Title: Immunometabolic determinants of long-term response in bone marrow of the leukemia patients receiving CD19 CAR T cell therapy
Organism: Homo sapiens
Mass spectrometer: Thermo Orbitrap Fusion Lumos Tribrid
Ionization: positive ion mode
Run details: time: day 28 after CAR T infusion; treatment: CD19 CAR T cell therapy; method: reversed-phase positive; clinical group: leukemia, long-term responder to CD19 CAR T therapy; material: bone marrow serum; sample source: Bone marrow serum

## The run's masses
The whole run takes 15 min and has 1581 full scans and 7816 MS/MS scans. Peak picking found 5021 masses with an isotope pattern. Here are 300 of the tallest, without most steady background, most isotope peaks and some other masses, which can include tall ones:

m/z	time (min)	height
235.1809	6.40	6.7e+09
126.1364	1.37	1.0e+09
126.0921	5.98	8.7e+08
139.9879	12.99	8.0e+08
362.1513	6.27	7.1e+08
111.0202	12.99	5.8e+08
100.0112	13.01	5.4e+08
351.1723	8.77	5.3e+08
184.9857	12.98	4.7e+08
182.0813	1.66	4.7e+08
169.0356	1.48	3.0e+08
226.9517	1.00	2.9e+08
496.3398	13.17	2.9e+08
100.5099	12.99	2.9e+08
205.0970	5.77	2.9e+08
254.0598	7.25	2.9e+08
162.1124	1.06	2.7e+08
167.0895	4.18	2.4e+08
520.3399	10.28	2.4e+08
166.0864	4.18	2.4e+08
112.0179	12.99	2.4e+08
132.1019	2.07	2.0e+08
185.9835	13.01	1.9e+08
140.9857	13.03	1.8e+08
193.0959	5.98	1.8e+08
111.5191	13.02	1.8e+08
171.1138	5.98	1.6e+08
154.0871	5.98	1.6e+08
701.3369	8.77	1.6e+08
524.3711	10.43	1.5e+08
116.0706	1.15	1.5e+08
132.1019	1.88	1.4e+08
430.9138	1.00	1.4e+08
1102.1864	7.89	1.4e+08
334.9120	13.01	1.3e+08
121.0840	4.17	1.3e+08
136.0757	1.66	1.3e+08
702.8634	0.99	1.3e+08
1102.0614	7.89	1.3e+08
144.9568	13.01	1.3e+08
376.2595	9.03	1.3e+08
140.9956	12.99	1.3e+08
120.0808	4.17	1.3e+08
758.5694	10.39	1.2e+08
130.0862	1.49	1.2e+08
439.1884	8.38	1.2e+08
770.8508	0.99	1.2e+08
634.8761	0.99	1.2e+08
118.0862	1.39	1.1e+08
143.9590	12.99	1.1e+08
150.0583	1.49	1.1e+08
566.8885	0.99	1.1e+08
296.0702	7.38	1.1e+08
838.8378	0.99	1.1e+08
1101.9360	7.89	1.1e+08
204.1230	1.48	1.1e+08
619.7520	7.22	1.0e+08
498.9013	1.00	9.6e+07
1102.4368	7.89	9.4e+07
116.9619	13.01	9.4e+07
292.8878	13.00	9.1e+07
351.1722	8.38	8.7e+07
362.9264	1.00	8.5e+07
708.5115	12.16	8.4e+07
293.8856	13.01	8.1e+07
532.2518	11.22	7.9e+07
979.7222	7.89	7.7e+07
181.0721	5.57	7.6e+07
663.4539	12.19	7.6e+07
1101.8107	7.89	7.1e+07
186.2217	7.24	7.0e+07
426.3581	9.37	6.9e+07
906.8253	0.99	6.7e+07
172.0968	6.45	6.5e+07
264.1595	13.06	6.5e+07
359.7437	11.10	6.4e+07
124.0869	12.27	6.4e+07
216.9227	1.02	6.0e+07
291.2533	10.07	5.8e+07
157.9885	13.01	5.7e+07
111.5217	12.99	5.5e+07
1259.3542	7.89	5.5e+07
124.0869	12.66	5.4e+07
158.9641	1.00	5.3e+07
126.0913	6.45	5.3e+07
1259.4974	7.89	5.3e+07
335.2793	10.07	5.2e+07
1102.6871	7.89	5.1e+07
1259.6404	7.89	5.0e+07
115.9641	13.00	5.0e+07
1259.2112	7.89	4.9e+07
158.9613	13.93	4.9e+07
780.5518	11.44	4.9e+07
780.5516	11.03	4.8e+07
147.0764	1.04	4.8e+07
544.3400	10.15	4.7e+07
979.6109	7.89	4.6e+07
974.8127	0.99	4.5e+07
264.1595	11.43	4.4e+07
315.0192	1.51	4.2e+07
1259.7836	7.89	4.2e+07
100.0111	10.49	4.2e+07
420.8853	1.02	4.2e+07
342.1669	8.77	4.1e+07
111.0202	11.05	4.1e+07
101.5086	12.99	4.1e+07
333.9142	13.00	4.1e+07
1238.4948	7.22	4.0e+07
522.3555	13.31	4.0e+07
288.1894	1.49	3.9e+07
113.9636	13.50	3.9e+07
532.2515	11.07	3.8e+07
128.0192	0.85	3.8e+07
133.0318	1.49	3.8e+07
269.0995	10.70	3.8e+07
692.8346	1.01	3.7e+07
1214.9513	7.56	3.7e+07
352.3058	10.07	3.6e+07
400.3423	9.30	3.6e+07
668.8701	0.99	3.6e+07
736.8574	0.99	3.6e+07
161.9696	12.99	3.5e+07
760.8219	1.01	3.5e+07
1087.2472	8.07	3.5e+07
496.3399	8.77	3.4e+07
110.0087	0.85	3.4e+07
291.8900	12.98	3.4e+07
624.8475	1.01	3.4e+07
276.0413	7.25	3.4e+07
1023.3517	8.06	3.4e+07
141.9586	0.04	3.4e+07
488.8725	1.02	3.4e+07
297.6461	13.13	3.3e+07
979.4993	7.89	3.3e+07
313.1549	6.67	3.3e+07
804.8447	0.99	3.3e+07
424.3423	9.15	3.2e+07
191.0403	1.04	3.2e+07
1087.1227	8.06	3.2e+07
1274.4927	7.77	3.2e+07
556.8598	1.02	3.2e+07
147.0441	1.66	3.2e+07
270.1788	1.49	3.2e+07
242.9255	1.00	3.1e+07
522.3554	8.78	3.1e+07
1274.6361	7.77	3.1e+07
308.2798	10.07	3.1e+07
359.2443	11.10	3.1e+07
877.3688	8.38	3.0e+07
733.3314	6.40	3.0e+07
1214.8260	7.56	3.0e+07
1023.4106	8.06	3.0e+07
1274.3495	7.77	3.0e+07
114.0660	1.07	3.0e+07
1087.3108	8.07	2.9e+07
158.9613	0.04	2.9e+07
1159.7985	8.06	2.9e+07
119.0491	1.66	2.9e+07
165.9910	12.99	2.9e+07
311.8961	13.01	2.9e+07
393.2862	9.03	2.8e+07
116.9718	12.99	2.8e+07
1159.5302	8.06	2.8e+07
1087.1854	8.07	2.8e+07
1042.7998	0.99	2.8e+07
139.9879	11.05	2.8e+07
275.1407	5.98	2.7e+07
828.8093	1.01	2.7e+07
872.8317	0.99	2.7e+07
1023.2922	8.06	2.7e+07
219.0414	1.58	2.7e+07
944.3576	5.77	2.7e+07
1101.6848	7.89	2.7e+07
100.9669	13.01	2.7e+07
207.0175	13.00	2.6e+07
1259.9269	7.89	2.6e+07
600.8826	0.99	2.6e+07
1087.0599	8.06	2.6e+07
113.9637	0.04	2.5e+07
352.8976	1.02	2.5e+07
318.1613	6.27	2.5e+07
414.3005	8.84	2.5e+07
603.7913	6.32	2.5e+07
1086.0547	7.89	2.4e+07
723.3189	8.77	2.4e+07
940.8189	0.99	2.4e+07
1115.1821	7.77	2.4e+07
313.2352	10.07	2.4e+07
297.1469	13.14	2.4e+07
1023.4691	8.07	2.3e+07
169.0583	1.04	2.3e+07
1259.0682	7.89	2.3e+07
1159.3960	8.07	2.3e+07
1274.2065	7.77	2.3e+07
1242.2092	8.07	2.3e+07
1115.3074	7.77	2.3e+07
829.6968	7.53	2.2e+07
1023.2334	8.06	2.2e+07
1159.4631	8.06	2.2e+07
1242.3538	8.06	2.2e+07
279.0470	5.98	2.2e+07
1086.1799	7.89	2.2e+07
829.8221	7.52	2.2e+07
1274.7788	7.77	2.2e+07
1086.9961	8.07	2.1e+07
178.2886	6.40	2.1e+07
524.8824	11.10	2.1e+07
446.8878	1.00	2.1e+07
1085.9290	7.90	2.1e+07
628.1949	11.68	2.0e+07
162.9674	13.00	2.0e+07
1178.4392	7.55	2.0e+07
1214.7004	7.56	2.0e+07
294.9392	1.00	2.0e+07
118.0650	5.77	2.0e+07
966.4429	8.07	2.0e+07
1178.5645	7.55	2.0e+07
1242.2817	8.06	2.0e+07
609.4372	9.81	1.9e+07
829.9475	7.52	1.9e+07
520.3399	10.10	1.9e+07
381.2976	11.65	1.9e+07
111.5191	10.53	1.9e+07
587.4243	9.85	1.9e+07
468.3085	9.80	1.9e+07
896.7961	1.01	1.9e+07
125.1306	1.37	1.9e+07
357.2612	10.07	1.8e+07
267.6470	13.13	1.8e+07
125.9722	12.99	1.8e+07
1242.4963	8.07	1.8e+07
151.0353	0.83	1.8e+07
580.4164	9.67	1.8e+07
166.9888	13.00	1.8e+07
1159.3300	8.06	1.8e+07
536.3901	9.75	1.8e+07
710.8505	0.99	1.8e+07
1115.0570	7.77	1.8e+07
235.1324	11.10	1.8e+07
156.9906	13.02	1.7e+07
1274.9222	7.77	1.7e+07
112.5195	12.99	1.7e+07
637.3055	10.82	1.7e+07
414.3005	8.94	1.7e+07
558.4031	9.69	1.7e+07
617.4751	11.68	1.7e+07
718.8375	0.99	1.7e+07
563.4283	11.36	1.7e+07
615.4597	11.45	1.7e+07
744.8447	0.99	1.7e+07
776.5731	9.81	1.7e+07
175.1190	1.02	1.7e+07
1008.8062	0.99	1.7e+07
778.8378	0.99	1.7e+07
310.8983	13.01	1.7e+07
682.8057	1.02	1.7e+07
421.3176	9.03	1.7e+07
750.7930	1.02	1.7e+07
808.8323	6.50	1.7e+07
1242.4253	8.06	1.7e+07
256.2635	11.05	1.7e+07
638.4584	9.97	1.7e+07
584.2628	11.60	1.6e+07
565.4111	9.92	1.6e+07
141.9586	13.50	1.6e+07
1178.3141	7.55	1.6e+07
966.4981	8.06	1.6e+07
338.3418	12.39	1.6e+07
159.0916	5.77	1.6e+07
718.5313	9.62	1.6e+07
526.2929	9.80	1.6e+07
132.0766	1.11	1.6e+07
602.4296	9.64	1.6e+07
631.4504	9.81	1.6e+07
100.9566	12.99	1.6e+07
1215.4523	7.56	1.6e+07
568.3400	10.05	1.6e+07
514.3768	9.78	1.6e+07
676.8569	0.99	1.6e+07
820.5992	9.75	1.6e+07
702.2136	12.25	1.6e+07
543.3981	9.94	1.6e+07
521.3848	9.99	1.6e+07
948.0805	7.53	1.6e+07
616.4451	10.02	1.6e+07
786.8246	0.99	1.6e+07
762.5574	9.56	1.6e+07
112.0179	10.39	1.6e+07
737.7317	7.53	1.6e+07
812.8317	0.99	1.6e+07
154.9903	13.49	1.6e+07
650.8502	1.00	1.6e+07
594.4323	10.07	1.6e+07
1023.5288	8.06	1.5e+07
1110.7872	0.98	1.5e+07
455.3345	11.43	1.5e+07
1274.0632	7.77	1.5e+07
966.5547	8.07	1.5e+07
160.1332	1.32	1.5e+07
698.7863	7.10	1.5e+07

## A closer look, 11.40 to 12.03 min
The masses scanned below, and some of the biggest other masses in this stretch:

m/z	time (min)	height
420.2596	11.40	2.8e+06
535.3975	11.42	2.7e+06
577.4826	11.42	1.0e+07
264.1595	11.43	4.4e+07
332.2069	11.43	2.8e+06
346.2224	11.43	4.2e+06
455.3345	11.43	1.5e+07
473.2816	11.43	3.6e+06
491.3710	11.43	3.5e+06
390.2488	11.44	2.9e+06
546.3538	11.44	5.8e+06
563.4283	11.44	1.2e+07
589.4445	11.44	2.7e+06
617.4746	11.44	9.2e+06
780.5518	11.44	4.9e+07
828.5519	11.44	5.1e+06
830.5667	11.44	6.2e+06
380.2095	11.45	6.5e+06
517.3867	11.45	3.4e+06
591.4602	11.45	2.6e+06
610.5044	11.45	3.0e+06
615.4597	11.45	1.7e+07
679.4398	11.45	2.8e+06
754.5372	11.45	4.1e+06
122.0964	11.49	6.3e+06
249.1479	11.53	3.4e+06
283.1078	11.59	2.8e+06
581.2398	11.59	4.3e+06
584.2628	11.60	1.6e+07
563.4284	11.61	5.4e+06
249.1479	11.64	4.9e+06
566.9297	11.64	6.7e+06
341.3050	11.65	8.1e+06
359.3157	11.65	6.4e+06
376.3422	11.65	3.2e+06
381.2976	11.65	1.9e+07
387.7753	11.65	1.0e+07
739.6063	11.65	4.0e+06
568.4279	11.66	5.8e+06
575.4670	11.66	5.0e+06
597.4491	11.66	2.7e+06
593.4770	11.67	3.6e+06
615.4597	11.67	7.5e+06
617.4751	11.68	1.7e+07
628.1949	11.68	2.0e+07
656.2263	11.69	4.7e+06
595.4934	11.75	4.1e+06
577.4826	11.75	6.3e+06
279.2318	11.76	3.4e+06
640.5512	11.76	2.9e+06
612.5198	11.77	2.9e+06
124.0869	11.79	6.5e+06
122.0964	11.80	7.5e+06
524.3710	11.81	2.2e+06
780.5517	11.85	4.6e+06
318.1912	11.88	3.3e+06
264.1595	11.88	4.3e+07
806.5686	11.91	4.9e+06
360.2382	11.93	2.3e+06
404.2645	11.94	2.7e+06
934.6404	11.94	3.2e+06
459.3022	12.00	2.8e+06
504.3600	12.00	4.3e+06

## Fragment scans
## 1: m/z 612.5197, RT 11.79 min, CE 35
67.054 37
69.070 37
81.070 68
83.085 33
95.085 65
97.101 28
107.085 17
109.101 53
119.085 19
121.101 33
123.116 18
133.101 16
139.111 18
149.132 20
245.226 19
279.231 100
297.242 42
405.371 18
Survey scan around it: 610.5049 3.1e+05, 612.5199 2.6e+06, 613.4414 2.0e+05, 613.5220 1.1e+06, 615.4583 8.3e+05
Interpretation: Probably FA 36:3;O4, C36H66O6, as [M+NH4]+. (p = 0.81).
Fragment ions:
  405.371 C27H49O2+
  297.242 C18H33O3+
  279.231 C18H31O2+
  245.226 C18H29+
  149.132 C11H17+
  139.111 C9H15O+
  133.101 C10H13+
  123.116 C9H15+
  121.101 C9H13+
  119.085 C9H11+
  109.101 C8H13+
  107.085 C8H11+
  97.101 C7H13+
  95.085 C7H11+
  83.085 C6H11+
  81.070 C6H9+
  69.070 C5H9+
  67.054 C5H7+

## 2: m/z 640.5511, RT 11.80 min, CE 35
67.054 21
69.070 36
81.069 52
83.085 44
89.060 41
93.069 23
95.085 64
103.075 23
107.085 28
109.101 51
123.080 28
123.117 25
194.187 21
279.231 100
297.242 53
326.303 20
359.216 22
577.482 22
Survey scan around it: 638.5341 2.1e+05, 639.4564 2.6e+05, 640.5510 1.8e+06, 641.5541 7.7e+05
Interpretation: Best ion formula, uncertain: C38H74NO6+. (p = 0.80).
Fragment ions:
  577.482 C36H65O5+
  326.303 C20H40NO2+
  297.242 C18H33O3+
  279.231 C18H31O2+
  123.117 C9H15+
  123.080 C8H11O+
  109.101 C8H13+
  107.085 C8H11+
  103.075 C5H11O2+
  95.085 C7H11+
  93.069 C7H9+
  83.085 C6H11+
  81.069 C6H9+
  69.070 C5H9+
  67.054 C5H7+

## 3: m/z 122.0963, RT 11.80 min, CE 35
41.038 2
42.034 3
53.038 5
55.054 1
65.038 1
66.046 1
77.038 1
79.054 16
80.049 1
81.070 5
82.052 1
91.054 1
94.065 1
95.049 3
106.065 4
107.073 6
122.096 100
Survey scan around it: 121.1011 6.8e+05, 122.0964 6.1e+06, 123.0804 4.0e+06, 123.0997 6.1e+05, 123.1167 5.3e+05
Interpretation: The ion is C8H12N+. (p = 1.00). Likely class: Pyridines and derivatives.
Fragment ions:
  122.096 C8H12N+ (precursor)
  107.073 C7H9N+•
  106.065 C7H8N+ loss of CH4
  94.065 C6H8N+ loss of C2H4
  81.070 C6H9+ loss of C2H3N
  79.054 C6H7+ loss of C2H5N
  65.038 C5H5+ loss of C3H7N
  53.038 C4H5+ loss of C4H7N
  42.034 C2H4N+ loss of C6H8
  41.038 C3H5+ loss of C5H7N

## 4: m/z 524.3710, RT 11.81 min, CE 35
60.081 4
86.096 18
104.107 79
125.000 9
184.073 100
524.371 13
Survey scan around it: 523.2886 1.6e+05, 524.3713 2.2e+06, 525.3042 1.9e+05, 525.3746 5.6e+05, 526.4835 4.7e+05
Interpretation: Level 3: LPC 18:0 | C26H54NO7P | [M+H]+. The spectrum gives chain length, not branching or attachment site.
Fragment ions:
  524.371 C26H55NO7P+ (precursor)
  184.073 C5H15NO4P+
  125.000 C2H6O4P+
  104.107 C5H14NO+
  86.096 C5H12N+
  60.081 C3H10N+

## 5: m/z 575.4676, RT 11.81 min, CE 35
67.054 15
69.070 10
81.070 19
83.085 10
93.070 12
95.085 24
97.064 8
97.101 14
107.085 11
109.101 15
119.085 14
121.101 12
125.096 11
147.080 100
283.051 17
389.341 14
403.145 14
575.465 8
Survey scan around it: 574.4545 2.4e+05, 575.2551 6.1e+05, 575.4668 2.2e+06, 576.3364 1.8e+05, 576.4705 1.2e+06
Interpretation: Best ion formula, uncertain: C36H63O5+. (p = 0.73).
Fragment ions:
  575.465 C36H63O5+ (precursor)
  389.341 C26H45O2+
  147.080 C10H11O+
  125.096 C8H13O+
  121.101 C9H13+
  119.085 C9H11+
  109.101 C8H13+
  107.085 C8H11+
  97.101 C7H13+
  97.064 C6H9O+
  95.085 C7H11+
  93.070 C7H9+
  83.085 C6H11+
  81.070 C6H9+
  69.070 C5H9+
  67.054 C5H7+

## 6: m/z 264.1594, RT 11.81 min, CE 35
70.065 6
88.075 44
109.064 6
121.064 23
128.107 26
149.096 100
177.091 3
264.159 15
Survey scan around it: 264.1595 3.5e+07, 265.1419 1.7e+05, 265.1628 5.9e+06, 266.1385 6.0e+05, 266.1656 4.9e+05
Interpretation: The ion is C15H22NO3+. (p = 1.00). Likely class: Organooxygen compounds.
Fragment ions:
  264.159 C15H22NO3+ (precursor)
  149.096 C10H13O+
  128.107 C7H14NO+
  121.064 C8H9O+
  109.064 C7H9O+
  88.075 C4H10NO+
  70.065 C4H8N+

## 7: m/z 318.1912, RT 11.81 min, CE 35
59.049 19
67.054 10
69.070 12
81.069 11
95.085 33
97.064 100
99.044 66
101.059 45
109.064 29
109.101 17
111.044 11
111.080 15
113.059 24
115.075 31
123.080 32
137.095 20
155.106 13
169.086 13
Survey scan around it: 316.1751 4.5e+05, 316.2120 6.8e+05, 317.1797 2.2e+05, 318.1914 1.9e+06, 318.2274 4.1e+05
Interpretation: The ion is C15H28NO6+. (p = 0.98).
Fragment ions:
  169.086 C9H13O3+
  155.106 C9H15O2+
  137.095 C9H13O+
  123.080 C8H11O+
  115.075 C6H11O2+
  113.059 C6H9O2+
  111.080 C7H11O+
  111.044 C6H7O2+
  109.101 C8H13+
  109.064 C7H9O+
  101.059 C5H9O2+
  99.044 C5H7O2+
  97.064 C6H9O+
  95.085 C7H11+
  81.069 C6H9+
  69.070 C5H9+
  67.054 C5H7+
  59.049 C3H7O+

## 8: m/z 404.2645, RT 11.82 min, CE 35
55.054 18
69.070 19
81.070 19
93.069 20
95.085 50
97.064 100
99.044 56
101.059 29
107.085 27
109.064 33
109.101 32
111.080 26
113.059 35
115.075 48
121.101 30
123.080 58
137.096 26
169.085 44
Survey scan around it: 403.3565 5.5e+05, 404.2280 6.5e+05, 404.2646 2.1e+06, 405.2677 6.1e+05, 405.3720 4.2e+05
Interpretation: The ion is C20H38NO7+. (p = 0.97).
Fragment ions:
  169.085 C9H13O3+
  137.096 C9H13O+
  123.080 C8H11O+
  121.101 C9H13+
  115.075 C6H11O2+
  113.059 C6H9O2+
  111.080 C7H11O+
  109.101 C8H13+
  109.064 C7H9O+
  107.085 C8H11+
  101.059 C5H9O2+
  99.044 C5H7O2+
  97.064 C6H9O+
  95.085 C7H11+
  93.069 C7H9+
  81.070 C6H9+
  69.070 C5H9+
  55.054 C4H7+

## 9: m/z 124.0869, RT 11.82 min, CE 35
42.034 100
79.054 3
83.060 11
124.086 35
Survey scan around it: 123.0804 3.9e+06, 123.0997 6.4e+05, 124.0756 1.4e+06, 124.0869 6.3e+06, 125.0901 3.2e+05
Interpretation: The ion is C6H10N3+. (p = 0.98).
Fragment ions:
  124.086 C6H10N3+ (precursor)
  83.060 C4H7N2+ loss of C2H3N
  42.034 C2H4N+ loss of C4H6N2

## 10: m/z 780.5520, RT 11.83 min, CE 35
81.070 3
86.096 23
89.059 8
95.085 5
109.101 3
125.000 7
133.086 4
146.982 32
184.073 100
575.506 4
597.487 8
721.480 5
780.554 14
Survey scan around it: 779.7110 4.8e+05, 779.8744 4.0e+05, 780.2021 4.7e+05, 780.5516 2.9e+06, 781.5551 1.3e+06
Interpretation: The ion is C42H80NNaO8P+. Another ion of the same compound would help confirm this. (p = 0.97).
Fragment ions:
  780.554 C42H80NNaO8P+ (precursor)
  597.487 C39H65O4+
  146.982 C2H5NaO4P+
  95.085 C7H11+
  86.096 C5H12N+

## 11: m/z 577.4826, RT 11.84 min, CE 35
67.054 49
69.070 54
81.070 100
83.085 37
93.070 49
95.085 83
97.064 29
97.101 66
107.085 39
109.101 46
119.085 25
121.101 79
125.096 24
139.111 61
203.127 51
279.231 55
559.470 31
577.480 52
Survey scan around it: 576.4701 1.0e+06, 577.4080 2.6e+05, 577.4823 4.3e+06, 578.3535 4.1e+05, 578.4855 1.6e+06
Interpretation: Comes out with scan 1, and together they fit one molecule, C36H66O6, as [M+NH4]+ there and [M+H-H2O]+ here. The ion is then C36H65O5+.
Fragment ions:
  577.480 C36H65O5+ (precursor)
  559.470 C36H63O4+ loss of H2O
  279.231 C18H31O2+
  203.127 C10H19O4+
  139.111 C9H15O+
  125.096 C8H13O+
  121.101 C9H13+
  119.085 C9H11+
  109.101 C8H13+
  107.085 C8H11+
  97.101 C7H13+
  97.064 C6H9O+
  95.085 C7H11+
  93.070 C7H9+
  83.085 C6H11+
  81.070 C6H9+
  69.070 C5H9+
  67.054 C5H7+

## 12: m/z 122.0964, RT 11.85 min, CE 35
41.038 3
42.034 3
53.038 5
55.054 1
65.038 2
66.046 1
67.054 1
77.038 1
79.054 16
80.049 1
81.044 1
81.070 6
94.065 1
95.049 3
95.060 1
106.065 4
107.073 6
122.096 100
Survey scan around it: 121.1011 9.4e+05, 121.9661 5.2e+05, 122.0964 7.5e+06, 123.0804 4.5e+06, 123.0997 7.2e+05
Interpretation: The ion is C8H12N+. (p = 1.00). Likely class: Pyridines and derivatives.
Fragment ions:
  122.096 C8H12N+ (precursor)
  107.073 C7H9N+•
  106.065 C7H8N+ loss of CH4
  94.065 C6H8N+ loss of C2H4
  81.070 C6H9+ loss of C2H3N
  80.049 C5H6N+ loss of C3H6
  79.054 C6H7+ loss of C2H5N
  65.038 C5H5+ loss of C3H7N
  55.054 C4H7+ loss of C4H5N
  53.038 C4H5+ loss of C4H7N
  42.034 C2H4N+ loss of C6H8
  41.038 C3H5+ loss of C5H7N

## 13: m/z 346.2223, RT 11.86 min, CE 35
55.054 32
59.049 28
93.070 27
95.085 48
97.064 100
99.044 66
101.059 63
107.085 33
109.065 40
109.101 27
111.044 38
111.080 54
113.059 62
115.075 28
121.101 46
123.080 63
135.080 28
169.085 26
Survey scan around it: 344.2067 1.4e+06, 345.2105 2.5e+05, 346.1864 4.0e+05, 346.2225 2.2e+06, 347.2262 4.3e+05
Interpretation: The ion is C17H32NO6+. (p = 0.96).
Fragment ions:
  169.085 C9H13O3+
  135.080 C9H11O+
  123.080 C8H11O+
  121.101 C9H13+
  115.075 C6H11O2+
  113.059 C6H9O2+
  111.080 C7H11O+
  111.044 C6H7O2+
  109.101 C8H13+
  109.065 C7H9O+
  107.085 C8H11+
  101.059 C5H9O2+
  99.044 C5H7O2+
  97.064 C6H9O+
  95.085 C7H11+
  93.070 C7H9+
  59.049 C3H7O+
  55.054 C4H7+

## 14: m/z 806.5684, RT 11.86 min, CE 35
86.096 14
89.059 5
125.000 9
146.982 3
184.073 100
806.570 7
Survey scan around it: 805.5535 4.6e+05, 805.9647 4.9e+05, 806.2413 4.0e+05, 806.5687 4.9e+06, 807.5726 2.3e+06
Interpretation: Lipid PC 38:6 (C46H80NO8P, [M+H]+); chains and positions are not fixed. (p = 0.97).
Fragment ions:
  806.570 C46H81NO8P+ (precursor)
  184.073 C5H15NO4P+
  125.000 C2H6O4P+
  86.096 C5H12N+

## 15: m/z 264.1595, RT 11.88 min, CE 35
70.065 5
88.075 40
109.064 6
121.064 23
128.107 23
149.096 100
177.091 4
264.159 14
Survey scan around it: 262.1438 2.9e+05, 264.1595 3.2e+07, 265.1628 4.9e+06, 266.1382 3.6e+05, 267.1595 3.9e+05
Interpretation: The ion is C15H22NO3+. (p = 1.00). Likely class: Organooxygen compounds.
Fragment ions:
  264.159 C15H22NO3+ (precursor)
  149.096 C10H13O+
  128.107 C7H14NO+
  121.064 C8H9O+
  109.064 C7H9O+
  88.075 C4H10NO+
  70.065 C4H8N+

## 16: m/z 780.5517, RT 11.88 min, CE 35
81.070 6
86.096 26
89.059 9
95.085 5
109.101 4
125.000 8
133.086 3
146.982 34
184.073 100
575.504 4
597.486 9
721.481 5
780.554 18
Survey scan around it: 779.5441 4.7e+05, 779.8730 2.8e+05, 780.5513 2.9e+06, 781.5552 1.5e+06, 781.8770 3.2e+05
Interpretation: The ion is C42H80NNaO8P+. (p = 0.98). Likely class: Glycerophospholipids. Another ion of the same compound would help confirm this.
Fragment ions:
  780.554 C42H80NNaO8P+ (precursor)
  597.486 C39H65O4+
  146.982 C2H5NaO4P+
  95.085 C7H11+
  86.096 C5H12N+
  81.070 C6H9+

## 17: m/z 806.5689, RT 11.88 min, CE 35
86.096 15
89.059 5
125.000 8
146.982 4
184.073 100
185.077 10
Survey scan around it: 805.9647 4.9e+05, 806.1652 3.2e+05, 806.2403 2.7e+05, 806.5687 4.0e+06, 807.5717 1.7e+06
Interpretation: Lipid PC 38:6 (C46H80NO8P, [M+H]+); chains and positions are not fixed. (p = 0.96).
Fragment ions:
  184.073 C5H15NO4P+
  125.000 C2H6O4P+
  86.096 C5H12N+

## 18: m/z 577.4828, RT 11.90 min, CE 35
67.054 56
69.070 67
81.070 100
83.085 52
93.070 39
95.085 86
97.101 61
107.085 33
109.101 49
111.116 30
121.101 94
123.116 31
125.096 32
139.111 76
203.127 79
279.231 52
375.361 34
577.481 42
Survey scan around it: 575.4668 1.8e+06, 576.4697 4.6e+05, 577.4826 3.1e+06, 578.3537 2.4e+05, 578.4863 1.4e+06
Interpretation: Comes out with scan 1, and the two masses fit one molecule, C36H66O6, as [M+NH4]+ there and [M+H-H2O]+ here. That would make the ion C36H65O5+.
Fragment ions:
  577.481 C36H65O5+ (precursor)
  375.361 C26H47O+
  279.231 C18H31O2+
  203.127 C10H19O4+
  139.111 C9H15O+
  125.096 C8H13O+
  123.116 C9H15+
  121.101 C9H13+
  111.116 C8H15+
  109.101 C8H13+
  107.085 C8H11+
  97.101 C7H13+
  95.085 C7H11+
  93.070 C7H9+
  83.085 C6H11+
  81.070 C6H9+
  69.070 C5H9+
  67.054 C5H7+

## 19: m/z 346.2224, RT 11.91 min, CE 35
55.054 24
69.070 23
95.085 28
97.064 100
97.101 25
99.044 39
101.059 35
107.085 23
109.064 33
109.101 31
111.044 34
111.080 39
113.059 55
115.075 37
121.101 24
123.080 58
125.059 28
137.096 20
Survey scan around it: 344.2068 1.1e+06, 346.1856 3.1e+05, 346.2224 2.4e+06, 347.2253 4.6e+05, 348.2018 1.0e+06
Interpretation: The ion is C17H32NO6+. (p = 0.96).
Fragment ions:
  137.096 C9H13O+
  125.059 C7H9O2+
  123.080 C8H11O+
  121.101 C9H13+
  115.075 C6H11O2+
  113.059 C6H9O2+
  111.080 C7H11O+
  111.044 C6H7O2+
  109.101 C8H13+
  109.064 C7H9O+
  107.085 C8H11+
  101.059 C5H9O2+
  99.044 C5H7O2+
  97.101 C7H13+
  97.064 C6H9O+
  95.085 C7H11+
  69.070 C5H9+
  55.054 C4H7+

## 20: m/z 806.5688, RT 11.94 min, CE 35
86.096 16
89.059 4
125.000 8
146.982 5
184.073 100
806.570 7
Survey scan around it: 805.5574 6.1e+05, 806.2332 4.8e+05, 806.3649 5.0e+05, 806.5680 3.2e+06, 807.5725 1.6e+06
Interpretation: Lipid PC 38:6 (C46H80NO8P, [M+H]+); chains and positions are not fixed. (p = 0.97).
Fragment ions:
  806.570 C46H81NO8P+ (precursor)
  184.073 C5H15NO4P+
  125.000 C2H6O4P+
  86.096 C5H12N+

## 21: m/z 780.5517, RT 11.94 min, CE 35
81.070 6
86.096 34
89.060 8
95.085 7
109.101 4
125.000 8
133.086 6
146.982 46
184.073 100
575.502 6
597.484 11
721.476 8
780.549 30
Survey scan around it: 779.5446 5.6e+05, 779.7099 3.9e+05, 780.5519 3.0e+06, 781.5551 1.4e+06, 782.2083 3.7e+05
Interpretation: The ion is C42H80NNaO8P+. (p = 0.98). Likely class: Glycerophospholipids. Another ion of the same compound would help confirm this.
Fragment ions:
  780.549 C42H80NNaO8P+ (precursor)
  721.476 C39H71NaO8P+ loss of C3H9N
  575.502 C37H67O4+
  146.982 C2H5NaO4P+
  95.085 C7H11+
  86.096 C5H12N+
  81.070 C6H9+

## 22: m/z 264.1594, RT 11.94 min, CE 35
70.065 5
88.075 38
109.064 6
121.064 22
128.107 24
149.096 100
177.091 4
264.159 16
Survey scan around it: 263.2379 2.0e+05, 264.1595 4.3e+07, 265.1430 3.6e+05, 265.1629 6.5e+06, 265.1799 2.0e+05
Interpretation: The ion is C15H22NO3+. (p = 1.00). Likely class: Organooxygen compounds.
Fragment ions:
  264.159 C15H22NO3+ (precursor)
  149.096 C10H13O+
  128.107 C7H14NO+
  121.064 C8H9O+
  109.064 C7H9O+
  88.075 C4H10NO+
  70.065 C4H8N+

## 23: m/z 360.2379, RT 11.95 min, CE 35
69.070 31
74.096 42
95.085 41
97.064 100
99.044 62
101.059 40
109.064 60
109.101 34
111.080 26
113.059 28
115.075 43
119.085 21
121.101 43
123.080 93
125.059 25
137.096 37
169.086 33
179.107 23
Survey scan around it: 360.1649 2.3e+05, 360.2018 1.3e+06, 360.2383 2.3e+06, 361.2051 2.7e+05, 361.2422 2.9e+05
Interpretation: The ion is C18H34NO6+. (p = 0.94).
Fragment ions:
  179.107 C11H15O2+
  169.086 C9H13O3+
  137.096 C9H13O+
  125.059 C7H9O2+
  123.080 C8H11O+
  121.101 C9H13+
  119.085 C9H11+
  115.075 C6H11O2+
  113.059 C6H9O2+
  111.080 C7H11O+
  109.101 C8H13+
  109.064 C7H9O+
  101.059 C5H9O2+
  99.044 C5H7O2+
  97.064 C6H9O+
  95.085 C7H11+
  69.070 C5H9+

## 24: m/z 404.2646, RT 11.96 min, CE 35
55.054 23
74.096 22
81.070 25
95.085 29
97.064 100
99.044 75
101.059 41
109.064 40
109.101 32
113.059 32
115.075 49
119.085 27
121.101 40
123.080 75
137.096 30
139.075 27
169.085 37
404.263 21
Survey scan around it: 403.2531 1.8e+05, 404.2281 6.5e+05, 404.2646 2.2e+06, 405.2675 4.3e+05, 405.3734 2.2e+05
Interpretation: The ion is C20H38NO7+. (p = 0.97).
Fragment ions:
  404.263 C20H38NO7+ (precursor)
  169.085 C9H13O3+
  139.075 C8H11O2+
  137.096 C9H13O+
  123.080 C8H11O+
  121.101 C9H13+
  119.085 C9H11+
  115.075 C6H11O2+
  113.059 C6H9O2+
  109.101 C8H13+
  109.064 C7H9O+
  101.059 C5H9O2+
  99.044 C5H7O2+
  97.064 C6H9O+
  95.085 C7H11+
  81.070 C6H9+
  55.054 C4H7+

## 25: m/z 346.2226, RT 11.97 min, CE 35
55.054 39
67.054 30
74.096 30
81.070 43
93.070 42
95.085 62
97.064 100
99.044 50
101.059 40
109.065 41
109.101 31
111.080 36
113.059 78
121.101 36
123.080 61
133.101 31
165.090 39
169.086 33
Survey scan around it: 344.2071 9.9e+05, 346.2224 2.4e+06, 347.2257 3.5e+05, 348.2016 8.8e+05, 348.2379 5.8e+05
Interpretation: Best ion formula, uncertain: C17H32NO6+. (p = 0.89).
Fragment ions:
  169.086 C9H13O3+
  165.090 C10H13O2+
  133.101 C10H13+
  123.080 C8H11O+
  121.101 C9H13+
  113.059 C6H9O2+
  111.080 C7H11O+
  109.101 C8H13+
  109.065 C7H9O+
  101.059 C5H9O2+
  99.044 C5H7O2+
  97.064 C6H9O+
  95.085 C7H11+
  93.070 C7H9+
  81.070 C6H9+
  67.054 C5H7+
  55.054 C4H7+

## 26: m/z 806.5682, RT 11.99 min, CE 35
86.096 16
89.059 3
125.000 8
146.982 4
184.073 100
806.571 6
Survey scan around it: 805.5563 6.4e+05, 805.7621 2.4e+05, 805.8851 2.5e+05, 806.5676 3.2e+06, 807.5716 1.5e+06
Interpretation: Lipid PC 38:6 (C46H80NO8P, [M+H]+); chains and positions are not fixed. (p = 0.98).
Fragment ions:
  806.571 C46H81NO8P+ (precursor)
  184.073 C5H15NO4P+
  125.000 C2H6O4P+
  86.096 C5H12N+

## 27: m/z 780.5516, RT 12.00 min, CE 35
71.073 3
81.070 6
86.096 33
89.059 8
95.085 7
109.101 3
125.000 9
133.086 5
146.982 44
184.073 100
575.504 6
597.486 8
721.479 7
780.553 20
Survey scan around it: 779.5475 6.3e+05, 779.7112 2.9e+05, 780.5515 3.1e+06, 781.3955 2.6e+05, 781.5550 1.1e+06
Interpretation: The ion is C42H80NNaO8P+. (p = 0.98). Likely class: Glycerophospholipids. Another ion of the same compound would help confirm this.
Fragment ions:
  780.553 C42H80NNaO8P+ (precursor)
  597.486 C39H65O4+
  146.982 C2H5NaO4P+
  95.085 C7H11+
  86.096 C5H12N+
  81.070 C6H9+

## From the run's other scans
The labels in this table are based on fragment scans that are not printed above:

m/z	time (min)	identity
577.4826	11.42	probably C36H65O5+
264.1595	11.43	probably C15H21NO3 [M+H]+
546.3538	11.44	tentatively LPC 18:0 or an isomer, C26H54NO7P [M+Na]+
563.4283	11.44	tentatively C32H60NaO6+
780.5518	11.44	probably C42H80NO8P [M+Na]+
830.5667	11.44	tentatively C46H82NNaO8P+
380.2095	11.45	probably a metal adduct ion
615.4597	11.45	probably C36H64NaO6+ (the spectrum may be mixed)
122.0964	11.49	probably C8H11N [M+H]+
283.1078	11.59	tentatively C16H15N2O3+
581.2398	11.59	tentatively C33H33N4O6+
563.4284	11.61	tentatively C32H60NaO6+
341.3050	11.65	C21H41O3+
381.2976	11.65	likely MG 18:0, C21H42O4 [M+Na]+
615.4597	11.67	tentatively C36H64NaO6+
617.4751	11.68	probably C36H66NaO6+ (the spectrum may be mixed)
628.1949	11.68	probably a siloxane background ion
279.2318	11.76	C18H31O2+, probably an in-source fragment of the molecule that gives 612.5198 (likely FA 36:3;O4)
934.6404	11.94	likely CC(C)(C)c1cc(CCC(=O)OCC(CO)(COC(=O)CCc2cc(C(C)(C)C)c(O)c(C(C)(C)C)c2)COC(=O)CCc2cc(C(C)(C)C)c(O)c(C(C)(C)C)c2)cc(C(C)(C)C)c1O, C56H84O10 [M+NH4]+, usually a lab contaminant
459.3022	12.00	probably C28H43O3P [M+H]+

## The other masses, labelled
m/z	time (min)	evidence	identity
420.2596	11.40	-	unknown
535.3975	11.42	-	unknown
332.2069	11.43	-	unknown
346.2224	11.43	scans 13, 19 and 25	C17H32NO6+
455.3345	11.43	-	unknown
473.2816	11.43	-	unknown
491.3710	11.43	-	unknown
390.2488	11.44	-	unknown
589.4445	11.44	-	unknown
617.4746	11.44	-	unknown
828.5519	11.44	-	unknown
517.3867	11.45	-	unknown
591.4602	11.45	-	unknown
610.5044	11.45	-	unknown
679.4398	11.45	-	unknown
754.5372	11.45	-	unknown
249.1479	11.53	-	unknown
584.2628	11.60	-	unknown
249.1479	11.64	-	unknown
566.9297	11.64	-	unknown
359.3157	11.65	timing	probably [M+H]+ of the molecule that gives 381.2976 (likely MG 18:0)
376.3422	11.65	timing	probably [M+NH4]+ of the molecule that gives 381.2976 (likely MG 18:0)
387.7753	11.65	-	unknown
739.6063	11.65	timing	probably [2M+Na]+ of the molecule that gives 381.2976 (likely MG 18:0)
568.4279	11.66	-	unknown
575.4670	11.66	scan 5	tentatively C36H63O5+
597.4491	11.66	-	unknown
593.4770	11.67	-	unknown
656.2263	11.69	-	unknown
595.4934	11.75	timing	probably [M+H]+ of the molecule that gives 612.5198 (likely FA 36:3;O4)
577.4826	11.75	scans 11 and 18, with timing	probably [M+H-H2O]+ of the molecule that gives 612.5198 (likely FA 36:3;O4)
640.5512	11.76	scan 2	tentatively C38H74NO6+
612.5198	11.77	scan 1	likely FA 36:3;O4, C36H66O6 [M+NH4]+
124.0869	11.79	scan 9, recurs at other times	C6H10N3+ (perhaps background, or a peak's tail)
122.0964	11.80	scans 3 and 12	C8H12N+
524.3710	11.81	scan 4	LPC 18:0, C26H54NO7P [M+H]+
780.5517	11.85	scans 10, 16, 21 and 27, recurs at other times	probably C42H80NNaO8P+ (perhaps background, or a peak's tail)
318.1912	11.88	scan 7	C15H28NO6+
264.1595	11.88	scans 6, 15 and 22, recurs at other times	C15H22NO3+ (perhaps background, or a peak's tail)
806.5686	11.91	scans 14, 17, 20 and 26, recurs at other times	PC 38:6, C46H80NO8P [M+H]+ (perhaps background, or a peak's tail)
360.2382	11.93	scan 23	C18H34NO6+
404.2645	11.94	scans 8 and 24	C20H38NO7+
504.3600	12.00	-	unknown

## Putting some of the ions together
- At 11.65 min, 4 masses probably come from one molecule, likely MG 18:0 (C21H42O4): 381.2976 [M+Na]+, 359.3157 [M+H]+, 376.3422 [M+NH4]+ and 739.6063 [2M+Na]+.
- At 11.77 min, 4 masses probably come from one molecule, likely FA 36:3;O4 (C36H66O6): 612.5198 [M+NH4]+, 595.4934 [M+H]+, 577.4826 [M+H-H2O]+ and 279.2318 fragment.